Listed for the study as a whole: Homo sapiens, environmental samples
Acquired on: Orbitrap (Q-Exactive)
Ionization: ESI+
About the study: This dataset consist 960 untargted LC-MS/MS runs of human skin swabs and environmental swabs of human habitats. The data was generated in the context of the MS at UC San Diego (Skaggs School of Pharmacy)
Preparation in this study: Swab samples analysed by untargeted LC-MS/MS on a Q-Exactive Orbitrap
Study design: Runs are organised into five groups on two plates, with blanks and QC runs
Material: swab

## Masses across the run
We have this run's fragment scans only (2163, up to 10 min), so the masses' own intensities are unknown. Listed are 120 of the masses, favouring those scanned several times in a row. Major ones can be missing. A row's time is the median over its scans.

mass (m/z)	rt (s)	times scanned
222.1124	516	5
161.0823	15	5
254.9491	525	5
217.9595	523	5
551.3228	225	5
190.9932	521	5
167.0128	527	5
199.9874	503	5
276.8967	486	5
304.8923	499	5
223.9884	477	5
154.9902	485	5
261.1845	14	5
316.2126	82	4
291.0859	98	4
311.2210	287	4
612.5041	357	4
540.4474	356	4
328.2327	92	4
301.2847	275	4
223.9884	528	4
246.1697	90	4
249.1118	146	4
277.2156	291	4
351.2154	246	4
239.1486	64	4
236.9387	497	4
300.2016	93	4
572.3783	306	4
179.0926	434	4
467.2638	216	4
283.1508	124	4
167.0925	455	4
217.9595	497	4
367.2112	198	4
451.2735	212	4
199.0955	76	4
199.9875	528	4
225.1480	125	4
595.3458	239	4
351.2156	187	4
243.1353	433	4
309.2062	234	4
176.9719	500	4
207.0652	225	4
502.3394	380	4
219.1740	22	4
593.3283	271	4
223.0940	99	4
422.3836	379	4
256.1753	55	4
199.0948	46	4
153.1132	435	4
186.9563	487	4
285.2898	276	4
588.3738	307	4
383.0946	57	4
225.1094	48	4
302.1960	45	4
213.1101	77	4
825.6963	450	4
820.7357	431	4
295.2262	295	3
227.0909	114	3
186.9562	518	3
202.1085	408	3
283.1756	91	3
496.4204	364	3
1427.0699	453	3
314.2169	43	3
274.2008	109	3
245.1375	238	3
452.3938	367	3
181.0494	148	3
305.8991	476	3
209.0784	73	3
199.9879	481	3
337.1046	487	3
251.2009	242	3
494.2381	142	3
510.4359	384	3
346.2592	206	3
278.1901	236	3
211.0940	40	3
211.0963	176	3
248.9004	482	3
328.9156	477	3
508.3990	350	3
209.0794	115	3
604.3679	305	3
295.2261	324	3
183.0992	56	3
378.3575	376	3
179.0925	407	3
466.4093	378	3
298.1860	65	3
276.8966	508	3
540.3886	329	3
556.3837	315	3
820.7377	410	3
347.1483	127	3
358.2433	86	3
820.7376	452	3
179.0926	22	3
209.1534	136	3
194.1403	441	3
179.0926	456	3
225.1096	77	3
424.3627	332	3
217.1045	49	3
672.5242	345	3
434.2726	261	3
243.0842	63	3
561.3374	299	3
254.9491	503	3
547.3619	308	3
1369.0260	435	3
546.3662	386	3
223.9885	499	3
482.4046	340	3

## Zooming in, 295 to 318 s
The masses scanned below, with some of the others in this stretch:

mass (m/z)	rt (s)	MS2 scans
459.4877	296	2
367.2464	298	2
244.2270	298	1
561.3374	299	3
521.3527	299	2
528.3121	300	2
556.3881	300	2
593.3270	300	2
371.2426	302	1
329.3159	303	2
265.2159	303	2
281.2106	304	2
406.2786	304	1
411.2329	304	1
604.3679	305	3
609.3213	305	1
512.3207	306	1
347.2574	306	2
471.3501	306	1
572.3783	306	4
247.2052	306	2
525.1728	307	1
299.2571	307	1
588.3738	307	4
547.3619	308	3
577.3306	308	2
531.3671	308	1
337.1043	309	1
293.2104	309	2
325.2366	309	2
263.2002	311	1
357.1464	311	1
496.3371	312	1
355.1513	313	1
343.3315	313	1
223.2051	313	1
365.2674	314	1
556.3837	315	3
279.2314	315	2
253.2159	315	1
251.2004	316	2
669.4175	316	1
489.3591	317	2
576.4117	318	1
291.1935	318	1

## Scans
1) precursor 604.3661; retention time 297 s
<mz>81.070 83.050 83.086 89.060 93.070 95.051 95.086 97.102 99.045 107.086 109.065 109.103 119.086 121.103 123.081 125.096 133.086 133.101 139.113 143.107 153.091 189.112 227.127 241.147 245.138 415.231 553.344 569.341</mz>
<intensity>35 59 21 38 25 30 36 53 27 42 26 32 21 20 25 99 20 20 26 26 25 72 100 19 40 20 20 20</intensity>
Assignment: Ion formula probably C30H54NO11+. This scan alone may not settle the call. (p = 0.73).
Assigned peaks: 81.070 C6H9+; 83.050 C5H7O+; 83.086 C6H11+; 89.060 C4H9O2+; 93.070 C7H9+; 95.086 C7H11+; 97.102 C7H13+; 99.045 C5H7O2+; 107.086 C8H11+; 109.065 C7H9O+; 119.086 C9H11+; 123.081 C8H11O+; 125.096 C8H13O+; 133.086 C6H13O3+; 133.101 C10H13+; 143.107 C8H15O2+; 153.091 C9H13O2+; 189.112 C9H17O4+; 227.127 C12H19O4+; 241.147 C16H19NO+•; 245.138 C12H21O5+

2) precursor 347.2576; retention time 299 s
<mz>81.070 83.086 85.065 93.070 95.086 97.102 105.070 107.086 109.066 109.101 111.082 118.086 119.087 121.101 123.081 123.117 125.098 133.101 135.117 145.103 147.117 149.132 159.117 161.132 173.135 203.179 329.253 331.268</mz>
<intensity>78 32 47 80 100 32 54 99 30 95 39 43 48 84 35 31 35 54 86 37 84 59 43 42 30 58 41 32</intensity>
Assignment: Ion formula C22H35O3+; adduct and structure open. (p = 0.99).
Assigned peaks: 81.070 C6H9+; 83.086 C6H11+; 85.065 C5H9O+; 93.070 C7H9+; 95.086 C7H11+; 97.102 C7H13+; 105.070 C8H9+; 107.086 C8H11+; 109.101 C8H13+; 121.101 C9H13+; 123.081 C8H11O+; 123.117 C9H15+; 133.101 C10H13+; 135.117 C10H15+; 147.117 C11H15+; 149.132 C11H17+ (C11H18O3 lost); 159.117 C12H15+ (C10H20O3 lost); 161.132 C12H17+ (C10H18O3 lost); 203.179 C15H23+ (C7H12O3 lost)

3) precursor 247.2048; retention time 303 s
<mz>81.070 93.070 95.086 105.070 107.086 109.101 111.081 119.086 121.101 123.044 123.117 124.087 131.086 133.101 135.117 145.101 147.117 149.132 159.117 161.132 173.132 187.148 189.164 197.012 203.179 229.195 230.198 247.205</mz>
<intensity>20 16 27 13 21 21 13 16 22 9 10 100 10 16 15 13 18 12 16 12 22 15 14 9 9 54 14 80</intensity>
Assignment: Ion formula C17H27O+; adduct and structure open. (p = 1.00).
Assigned peaks: 81.070 C6H9+ (C11H18O lost); 93.070 C7H9+ (C10H18O lost); 95.086 C7H11+ (C10H16O lost); 105.070 C8H9+ (C9H18O lost); 107.086 C8H11+ (C9H16O lost); 109.101 C8H13+ (C9H14O lost); 111.081 C7H11O+ (C10H16 lost); 119.086 C9H11+ (C8H16O lost); 121.101 C9H13+ (C8H14O lost); 123.117 C9H15+ (C8H12O lost); 131.086 C10H11+ (C7H16O lost); 133.101 C10H13+ (C7H14O lost); 135.117 C10H15+ (C7H12O lost); 145.101 C11H13+ (C6H14O lost); 147.117 C11H15+ (C6H12O lost); 149.132 C11H17+ (C6H10O lost); 159.117 C12H15+ (C5H12O lost); 161.132 C12H17+ (C5H10O lost); 173.132 C13H17+ (C4H10O lost); 187.148 C14H19+ (C3H8O lost); 189.164 C14H21+ (C3H6O lost); 203.179 C15H23+ (C2H4O lost); 229.195 C17H25+ (H2O lost); 247.205 C17H27O+ (precursor)

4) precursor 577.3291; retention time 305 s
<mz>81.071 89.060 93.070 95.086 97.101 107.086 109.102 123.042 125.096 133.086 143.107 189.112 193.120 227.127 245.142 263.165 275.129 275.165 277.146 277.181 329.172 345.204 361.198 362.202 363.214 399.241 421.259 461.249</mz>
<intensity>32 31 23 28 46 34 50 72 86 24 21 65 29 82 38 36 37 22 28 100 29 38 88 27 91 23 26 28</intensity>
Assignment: Small ions: 125.096 C8H13O+, 109.102 C8H13+, 107.086 C8H11+, 97.101 C7H13+, 95.086 C7H11+, 93.070 C7H9+, 89.060 C4H9O2+, 81.071 C6H9+.

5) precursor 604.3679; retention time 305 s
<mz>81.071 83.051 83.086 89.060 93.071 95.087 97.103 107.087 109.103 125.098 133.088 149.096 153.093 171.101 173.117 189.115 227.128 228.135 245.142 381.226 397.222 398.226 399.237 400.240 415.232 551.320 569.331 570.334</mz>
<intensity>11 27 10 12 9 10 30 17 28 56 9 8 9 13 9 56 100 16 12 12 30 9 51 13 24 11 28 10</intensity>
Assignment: Ion formula C30H54NO11+; adduct and structure open. (p = 0.98).
Assigned peaks: 83.086 C6H11+; 89.060 C4H9O2+; 149.096 C10H13O+; 171.101 C9H15O3+; 173.117 C9H17O3+; 189.115 C12H15NO+•; 227.128 C12H19O4+; 245.142 C15H19NO2+•; 381.226 C21H33O6+; 397.222 C21H33O7+; 399.237 C21H35O7+; 415.232 C21H35O8+ (C9H19NO3 lost); 569.331 C30H49O10+ (H2O + NH3 lost)

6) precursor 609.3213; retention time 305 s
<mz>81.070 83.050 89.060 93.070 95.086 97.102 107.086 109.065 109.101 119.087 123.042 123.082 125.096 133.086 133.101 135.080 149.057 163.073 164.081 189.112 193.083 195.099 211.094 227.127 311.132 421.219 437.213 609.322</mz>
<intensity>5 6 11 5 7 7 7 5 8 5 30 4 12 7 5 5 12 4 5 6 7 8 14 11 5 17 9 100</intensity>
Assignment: Ion formula probably C30H50NaO11+.
Assigned peaks: 81.070 C6H9+; 83.050 C5H7O+; 89.060 C4H9O2+; 93.070 C7H9+; 95.086 C7H11+; 97.102 C7H13+; 107.086 C8H11+; 109.065 C7H9O+; 109.101 C8H13+; 123.042 C5H8NaO2+; 125.096 C8H13O+; 133.086 C6H13O3+; 133.101 C10H13+; 135.080 C9H11O+; 149.057 C7H10NaO2+; 163.073 C8H12NaO2+; 189.112 C9H17O4+; 193.083 C9H14NaO3+; 195.099 C9H16NaO3+; 211.094 C9H16NaO4+; 227.127 C12H19O4+; 421.219 C21H34NaO7+ (C9H16O4 lost); 609.322 C30H50NaO11+ (precursor)

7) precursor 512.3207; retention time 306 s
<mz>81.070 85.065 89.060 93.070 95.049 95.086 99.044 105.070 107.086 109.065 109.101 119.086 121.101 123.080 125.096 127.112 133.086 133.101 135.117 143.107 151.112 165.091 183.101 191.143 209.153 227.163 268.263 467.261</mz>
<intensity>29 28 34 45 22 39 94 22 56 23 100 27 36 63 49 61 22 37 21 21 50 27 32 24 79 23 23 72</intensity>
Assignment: Ranked ion formulas (unconfirmed): C27H46NO8+ 0.79. Assuming C27H46NO8+: fragments: 268.263 C17H34NO+, 209.153 C13H21O2+, 191.143 C13H19O+, 183.101 C10H15O3+, 165.091 C10H13O2+, 151.112 C10H15O+, 143.107 C8H15O2+, 135.117 C10H15+, 133.101 C10H13+, 127.112 C8H15O+, 125.096 C8H13O+, 123.080 C8H11O+, 121.101 C9H13+, 119.086 C9H11+, 109.101 C8H13+, 109.065 C7H9O+, 107.086 C8H11+, 105.070 C8H9+, 99.044 C5H7O2+, 95.086 C7H11+, 95.049 C6H7O+, 93.070 C7H9+, 85.065 C5H9O+, 81.070 C6H9+.

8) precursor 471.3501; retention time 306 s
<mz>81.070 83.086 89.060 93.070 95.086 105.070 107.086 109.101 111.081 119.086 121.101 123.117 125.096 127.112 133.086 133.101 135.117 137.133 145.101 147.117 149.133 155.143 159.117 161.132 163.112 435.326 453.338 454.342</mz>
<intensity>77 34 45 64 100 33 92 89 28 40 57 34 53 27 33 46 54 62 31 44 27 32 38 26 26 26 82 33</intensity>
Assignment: Ion formula probably C23H51O9+. This ion alone may not settle the call. (p = 0.84).
Assigned peaks: 81.070 C6H9+; 83.086 C6H11+; 89.060 C4H9O2+; 93.070 C7H9+; 95.086 C7H11+; 105.070 C8H9+; 107.086 C8H11+; 109.101 C8H13+; 111.081 C7H11O+; 119.086 C9H11+; 121.101 C9H13+; 123.117 C9H15+; 125.096 C8H13O+; 127.112 C8H15O+; 133.086 C6H13O3+; 133.101 C10H13+; 135.117 C10H15+; 137.133 C10H17+; 145.101 C11H13+; 147.117 C11H15+; 149.133 C11H17+; 155.143 C10H19O+; 159.117 C12H15+; 161.132 C12H17+; 163.112 C11H15O+

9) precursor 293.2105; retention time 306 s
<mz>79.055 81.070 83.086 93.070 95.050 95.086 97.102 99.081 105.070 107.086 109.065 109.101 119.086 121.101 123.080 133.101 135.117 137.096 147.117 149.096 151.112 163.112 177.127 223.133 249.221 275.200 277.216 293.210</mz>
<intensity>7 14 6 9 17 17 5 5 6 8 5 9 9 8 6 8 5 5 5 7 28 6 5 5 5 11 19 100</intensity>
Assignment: Ion formula C18H29O3+; adduct and structure open. (p = 1.00).
Assigned peaks: 79.055 C6H7+; 81.070 C6H9+; 83.086 C6H11+; 93.070 C7H9+; 95.050 C6H7O+ (C12H22O2 lost); 95.086 C7H11+ (C11H18O3 lost); 97.102 C7H13+ (C11H16O3 lost); 99.081 C6H11O+ (C12H18O2 lost); 105.070 C8H9+ (C10H20O3 lost); 107.086 C8H11+ (C10H18O3 lost); 109.065 C7H9O+ (C11H20O2 lost); 109.101 C8H13+ (C10H16O3 lost); 119.086 C9H11+ (C9H18O3 lost); 121.101 C9H13+ (C9H16O3 lost); 123.080 C8H11O+ (C10H18O2 lost); 133.101 C10H13+ (C8H16O3 lost); 135.117 C10H15+ (C8H14O3 lost); 137.096 C9H13O+ (C9H16O2 lost); 147.117 C11H15+ (C7H14O3 lost); 149.096 C10H13O+ (C8H16O2 lost); 151.112 C10H15O+ (C8H14O2 lost); 163.112 C11H15O+ (C7H14O2 lost); 177.127 C12H17O+ (C6H12O2 lost); 223.133 C13H19O3+ (C5H10 lost); 249.221 C17H29O+ (CO2 lost); 275.200 C18H27O2+ (H2O lost); 293.210 C18H29O3+ (precursor)

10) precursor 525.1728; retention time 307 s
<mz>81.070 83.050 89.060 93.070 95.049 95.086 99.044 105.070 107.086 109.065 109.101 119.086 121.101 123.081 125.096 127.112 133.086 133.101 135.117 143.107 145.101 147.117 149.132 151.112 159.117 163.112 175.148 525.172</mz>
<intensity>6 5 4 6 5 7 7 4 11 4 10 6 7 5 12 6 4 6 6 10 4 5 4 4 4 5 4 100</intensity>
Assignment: C26H30NaO10+; most likely C26H30O10 as [M+Na]+. No structure assigned. This ion alone may not settle the call. (p = 0.77).
Assigned peaks: 81.070 C6H9+; 83.050 C5H7O+; 89.060 C4H9O2+; 93.070 C7H9+; 95.049 C6H7O+; 95.086 C7H11+; 99.044 C5H7O2+; 105.070 C8H9+; 107.086 C8H11+; 109.065 C7H9O+; 109.101 C8H13+; 119.086 C9H11+; 121.101 C9H13+; 123.081 C8H11O+; 125.096 C8H13O+; 127.112 C8H15O+; 133.086 C6H13O3+; 133.101 C10H13+; 135.117 C10H15+; 143.107 C8H15O2+; 145.101 C11H13+; 147.117 C11H15+; 149.132 C11H17+; 151.112 C10H15O+; 159.117 C12H15+; 163.112 C11H15O+; 175.148 C13H19+; 525.172 C26H30NaO10+ (precursor)

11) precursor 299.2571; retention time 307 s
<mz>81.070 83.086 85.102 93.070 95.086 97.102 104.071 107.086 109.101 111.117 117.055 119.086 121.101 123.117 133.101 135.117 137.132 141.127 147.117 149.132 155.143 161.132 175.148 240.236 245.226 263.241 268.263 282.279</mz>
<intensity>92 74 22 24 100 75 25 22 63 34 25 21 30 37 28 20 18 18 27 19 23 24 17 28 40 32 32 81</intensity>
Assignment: C18H35O3+; most likely C18H34O3 as [M+H]+. No structure assigned. (p = 0.79).
Ranked candidates for C18H34O3 [M+H]+: 9-Oxooctadecanoic acid, CCCCCCCCCC(=O)CCCCCCCC(=O)O 0.46; 10-Oxooctadecanoic acid, CCCCCCCCC(=O)CCCCCCCCC(=O)O 0.05; FA 18:1+1O, CCCCCCCCC1OC1CCCCCCCC(=O)O 0.04; something else 0.45
Assigned peaks: 81.070 C6H9+; 83.086 C6H11+; 85.102 C6H13+; 93.070 C7H9+; 95.086 C7H11+; 97.102 C7H13+; 107.086 C8H11+; 109.101 C8H13+ (C10H22O3 lost); 111.117 C8H15+ (C10H20O3 lost); 117.055 C5H9O3+ (C13H26 lost); 119.086 C9H11+; 121.101 C9H13+; 123.117 C9H15+ (C9H20O3 lost); 133.101 C10H13+; 135.117 C10H15+; 137.132 C10H17+ (C8H18O3 lost); 141.127 C9H17O+ (C9H18O2 lost); 147.117 C11H15+; 149.132 C11H17+; 155.143 C10H19O+ (C8H16O2 lost); 161.132 C12H17+; 245.226 C18H29+ (3 H2O lost)

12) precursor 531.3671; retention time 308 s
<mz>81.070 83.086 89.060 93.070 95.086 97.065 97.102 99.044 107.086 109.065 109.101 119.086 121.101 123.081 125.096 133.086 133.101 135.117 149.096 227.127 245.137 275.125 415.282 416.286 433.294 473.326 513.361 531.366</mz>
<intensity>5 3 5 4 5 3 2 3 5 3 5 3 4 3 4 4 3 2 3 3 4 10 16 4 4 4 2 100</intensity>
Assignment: C30H52NaO6+; most likely C30H52O6 as [M+Na]+. No structure assigned. (p = 0.75).
Assigned peaks: 81.070 C6H9+; 83.086 C6H11+; 93.070 C7H9+; 95.086 C7H11+; 97.065 C6H9O+; 97.102 C7H13+; 99.044 C5H7O2+; 107.086 C8H11+; 109.065 C7H9O+; 109.101 C8H13+; 119.086 C9H11+; 121.101 C9H13+; 123.081 C8H11O+; 125.096 C8H13O+; 133.101 C10H13+; 135.117 C10H15+; 149.096 C10H13O+; 245.137 C10H22NaO5+; 275.125 C14H20NaO4+; 415.282 C24H40NaO4+ (C6H12O2 lost); 531.366 C30H52NaO6+ (precursor)

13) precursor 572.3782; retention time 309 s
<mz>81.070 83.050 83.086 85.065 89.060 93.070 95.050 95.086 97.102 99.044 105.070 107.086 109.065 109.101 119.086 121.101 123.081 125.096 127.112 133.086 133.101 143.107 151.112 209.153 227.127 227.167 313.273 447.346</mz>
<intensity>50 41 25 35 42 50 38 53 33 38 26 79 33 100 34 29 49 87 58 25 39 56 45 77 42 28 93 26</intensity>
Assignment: Ion formula probably C30H54NO9+. This ion alone may not settle the call. (p = 0.78).
Assigned peaks: 81.070 C6H9+; 83.050 C5H7O+; 83.086 C6H11+; 85.065 C5H9O+; 89.060 C4H9O2+; 93.070 C7H9+; 95.050 C6H7O+; 95.086 C7H11+; 97.102 C7H13+; 99.044 C5H7O2+; 105.070 C8H9+; 107.086 C8H11+; 109.065 C7H9O+; 109.101 C8H13+; 119.086 C9H11+; 121.101 C9H13+; 123.081 C8H11O+; 125.096 C8H13O+; 127.112 C8H15O+; 133.086 C6H13O3+; 133.101 C10H13+; 143.107 C8H15O2+; 151.112 C10H15O+; 209.153 C13H21O2+; 227.127 C12H19O4+; 227.167 C16H21N+•; 313.273 C19H37O3+; 447.346 C28H47O4+ (C2H7NO5 lost)

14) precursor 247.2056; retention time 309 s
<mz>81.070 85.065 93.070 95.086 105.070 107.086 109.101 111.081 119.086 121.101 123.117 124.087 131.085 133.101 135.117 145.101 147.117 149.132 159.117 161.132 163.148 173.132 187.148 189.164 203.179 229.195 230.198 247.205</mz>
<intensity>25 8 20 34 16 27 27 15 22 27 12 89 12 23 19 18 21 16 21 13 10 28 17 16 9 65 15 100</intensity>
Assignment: Ion formula C17H27O+; adduct and structure open. (p = 1.00).
Ranked candidates for C17H26O [M+H]+: CC(=O)CC1(C)C2CC3(CC=C2C)C(C)CCC13 0.13; CCC=CCC=CCC=CCC=CCCC(C)=O (in silico) 0.03; something else 0.84
Assigned peaks: 81.070 C6H9+ (C11H18O lost); 85.065 C5H9O+ (C12H18 lost); 93.070 C7H9+ (C10H18O lost); 95.086 C7H11+ (C10H16O lost); 105.070 C8H9+ (C9H18O lost); 107.086 C8H11+ (C9H16O lost); 109.101 C8H13+ (C9H14O lost); 111.081 C7H11O+ (C10H16 lost); 119.086 C9H11+ (C8H16O lost); 121.101 C9H13+ (C8H14O lost); 123.117 C9H15+ (C8H12O lost); 131.085 C10H11+ (C7H16O lost); 133.101 C10H13+ (C7H14O lost); 135.117 C10H15+ (C7H12O lost); 145.101 C11H13+ (C6H14O lost); 147.117 C11H15+ (C6H12O lost); 149.132 C11H17+ (C6H10O lost); 159.117 C12H15+ (C5H12O lost); 161.132 C12H17+ (C5H10O lost); 163.148 C12H19+ (C5H8O lost); 173.132 C13H17+ (C4H10O lost); 187.148 C14H19+ (C3H8O lost); 189.164 C14H21+ (C3H6O lost); 203.179 C15H23+ (C2H4O lost); 229.195 C17H25+ (H2O lost); 247.205 C17H27O+ (precursor)

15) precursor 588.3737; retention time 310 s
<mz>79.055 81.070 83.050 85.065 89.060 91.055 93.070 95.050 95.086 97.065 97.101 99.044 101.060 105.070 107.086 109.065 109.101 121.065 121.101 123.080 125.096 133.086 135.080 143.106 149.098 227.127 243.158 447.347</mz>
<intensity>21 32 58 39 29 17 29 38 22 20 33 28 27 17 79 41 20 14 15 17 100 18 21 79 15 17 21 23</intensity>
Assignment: C30H54NO10+; most likely C30H50O10 as [M+NH4]+. No structure assigned. (p = 0.78).
Assigned peaks: 79.055 C6H7+; 81.070 C6H9+; 83.050 C5H7O+; 85.065 C5H9O+; 89.060 C4H9O2+; 91.055 C7H7+; 93.070 C7H9+; 95.050 C6H7O+; 95.086 C7H11+; 97.065 C6H9O+; 97.101 C7H13+; 99.044 C5H7O2+; 101.060 C5H9O2+; 105.070 C8H9+; 107.086 C8H11+; 109.065 C7H9O+; 109.101 C8H13+; 121.065 C8H9O+; 121.101 C9H13+; 123.080 C8H11O+; 125.096 C8H13O+; 133.086 C6H13O3+; 135.080 C9H11O+; 143.106 C8H15O2+; 227.127 C12H19O4+; 243.158 C13H23O4+; 447.347 C28H47O4+ (C2H7NO6 lost)

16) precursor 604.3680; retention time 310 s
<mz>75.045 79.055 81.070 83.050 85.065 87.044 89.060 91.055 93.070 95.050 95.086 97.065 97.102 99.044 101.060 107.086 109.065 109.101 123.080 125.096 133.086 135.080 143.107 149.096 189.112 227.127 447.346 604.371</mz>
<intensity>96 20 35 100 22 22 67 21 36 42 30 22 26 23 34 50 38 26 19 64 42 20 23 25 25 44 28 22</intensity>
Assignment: Ion formula probably C30H54NO11+.
Assigned peaks: 75.045 C3H7O2+; 79.055 C6H7+; 81.070 C6H9+; 83.050 C5H7O+; 85.065 C5H9O+; 87.044 C4H7O2+; 89.060 C4H9O2+; 91.055 C7H7+; 93.070 C7H9+; 95.050 C6H7O+; 95.086 C7H11+; 97.065 C6H9O+; 97.102 C7H13+; 99.044 C5H7O2+; 101.060 C5H9O2+; 107.086 C8H11+; 109.065 C7H9O+; 109.101 C8H13+; 123.080 C8H11O+; 125.096 C8H13O+; 133.086 C6H13O3+; 135.080 C9H11O+; 143.107 C8H15O2+; 149.096 C10H13O+; 189.112 C9H17O4+; 227.127 C12H19O4+; 447.346 C28H47O4+ (C2H7NO7 lost); 604.371 C30H54NO11+ (precursor)

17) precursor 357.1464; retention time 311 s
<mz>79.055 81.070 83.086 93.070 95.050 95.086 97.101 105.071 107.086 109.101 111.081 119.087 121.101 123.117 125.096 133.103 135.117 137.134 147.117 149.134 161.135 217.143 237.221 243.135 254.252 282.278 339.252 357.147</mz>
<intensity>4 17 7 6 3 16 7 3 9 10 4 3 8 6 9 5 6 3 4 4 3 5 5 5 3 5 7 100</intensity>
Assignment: Small ions: 147.117 C11H15+, 135.117 C10H15+, 125.096 C8H13O+, 123.117 C9H15+, 121.101 C9H13+, 111.081 C7H11O+, 109.101 C8H13+, 107.086 C8H11+, 97.101 C7H13+, 95.086 C7H11+, 93.070 C7H9+, 83.086 C6H11+, 81.070 C6H9+, 79.055 C6H7+.

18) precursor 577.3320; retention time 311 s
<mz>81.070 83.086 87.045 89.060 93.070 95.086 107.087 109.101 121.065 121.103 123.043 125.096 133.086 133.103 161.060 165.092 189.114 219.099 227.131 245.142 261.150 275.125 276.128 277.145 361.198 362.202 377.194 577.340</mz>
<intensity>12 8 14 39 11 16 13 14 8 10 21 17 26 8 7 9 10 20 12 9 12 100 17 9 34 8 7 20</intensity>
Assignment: C30H50NaO9+; most likely C30H50O9 as [M+Na]+. No structure assigned. (p = 0.78).
Assigned peaks: 81.070 C6H9+; 83.086 C6H11+; 87.045 C4H7O2+; 89.060 C4H9O2+; 93.070 C7H9+; 95.086 C7H11+; 109.101 C8H13+; 121.065 C8H9O+; 123.043 C7H7O2+; 125.096 C8H13O+; 133.086 C6H13O3+; 161.060 C10H9O2+; 219.099 C11H16NaO3+; 275.125 C14H20NaO4+; 277.145 C16H21O4+; 361.198 C19H30NaO5+; 377.194 C19H30NaO6+; 577.340 C30H50NaO9+ (precursor)

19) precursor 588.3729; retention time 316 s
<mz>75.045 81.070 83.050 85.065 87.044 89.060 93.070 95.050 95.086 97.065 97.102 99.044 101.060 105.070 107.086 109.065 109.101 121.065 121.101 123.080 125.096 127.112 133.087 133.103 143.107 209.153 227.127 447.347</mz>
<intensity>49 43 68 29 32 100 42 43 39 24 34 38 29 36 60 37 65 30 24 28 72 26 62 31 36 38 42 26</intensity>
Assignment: Ion formula probably C30H54NO10+. This ion alone may not settle the call. (p = 0.71).
Assigned peaks: 75.045 C3H7O2+; 81.070 C6H9+; 83.050 C5H7O+; 85.065 C5H9O+; 87.044 C4H7O2+; 89.060 C4H9O2+; 93.070 C7H9+; 95.050 C6H7O+; 95.086 C7H11+; 97.065 C6H9O+; 97.102 C7H13+; 99.044 C5H7O2+; 101.060 C5H9O2+; 105.070 C8H9+; 107.086 C8H11+; 109.065 C7H9O+; 109.101 C8H13+; 121.065 C8H9O+; 121.101 C9H13+; 123.080 C8H11O+; 125.096 C8H13O+; 127.112 C8H15O+; 143.107 C8H15O2+; 209.153 C13H21O2+; 227.127 C12H19O4+; 447.347 C28H47O4+ (C2H7NO6 lost)

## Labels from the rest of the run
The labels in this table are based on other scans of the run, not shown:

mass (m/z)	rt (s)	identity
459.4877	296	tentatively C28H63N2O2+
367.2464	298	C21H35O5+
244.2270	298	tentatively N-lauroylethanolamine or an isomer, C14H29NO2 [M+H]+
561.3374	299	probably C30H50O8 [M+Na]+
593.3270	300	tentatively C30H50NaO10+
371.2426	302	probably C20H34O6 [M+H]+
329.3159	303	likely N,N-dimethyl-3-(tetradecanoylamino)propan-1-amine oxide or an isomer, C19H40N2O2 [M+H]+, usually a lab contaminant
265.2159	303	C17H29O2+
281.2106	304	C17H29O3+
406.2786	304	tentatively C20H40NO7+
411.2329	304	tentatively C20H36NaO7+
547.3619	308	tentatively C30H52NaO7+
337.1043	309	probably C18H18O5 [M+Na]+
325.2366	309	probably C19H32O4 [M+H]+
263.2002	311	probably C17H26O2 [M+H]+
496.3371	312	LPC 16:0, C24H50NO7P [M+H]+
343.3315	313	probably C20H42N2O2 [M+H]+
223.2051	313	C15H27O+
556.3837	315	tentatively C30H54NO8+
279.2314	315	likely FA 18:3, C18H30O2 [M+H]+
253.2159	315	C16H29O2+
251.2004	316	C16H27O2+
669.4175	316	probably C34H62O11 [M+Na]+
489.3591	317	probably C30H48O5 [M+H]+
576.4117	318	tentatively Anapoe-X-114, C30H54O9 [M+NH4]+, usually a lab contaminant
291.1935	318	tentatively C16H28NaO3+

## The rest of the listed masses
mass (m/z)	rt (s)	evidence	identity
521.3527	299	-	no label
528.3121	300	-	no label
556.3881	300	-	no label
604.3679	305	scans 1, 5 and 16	tentatively C30H54NO11+
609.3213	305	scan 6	tentatively C30H50NaO11+
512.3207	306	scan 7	no label
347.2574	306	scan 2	C22H35O3+
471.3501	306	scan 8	tentatively C23H51O9+
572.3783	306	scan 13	tentatively C30H54NO9+
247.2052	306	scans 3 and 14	C17H27O+
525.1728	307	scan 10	probably C26H30O10 [M+Na]+
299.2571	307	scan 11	probably C18H34O3 [M+H]+
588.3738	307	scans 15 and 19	probably C30H50O10 [M+NH4]+
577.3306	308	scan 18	probably C30H50O9 [M+Na]+
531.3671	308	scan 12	probably C30H52O6 [M+Na]+
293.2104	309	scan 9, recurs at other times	C18H29O3+ (perhaps background, or a peak's tail)
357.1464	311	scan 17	no label
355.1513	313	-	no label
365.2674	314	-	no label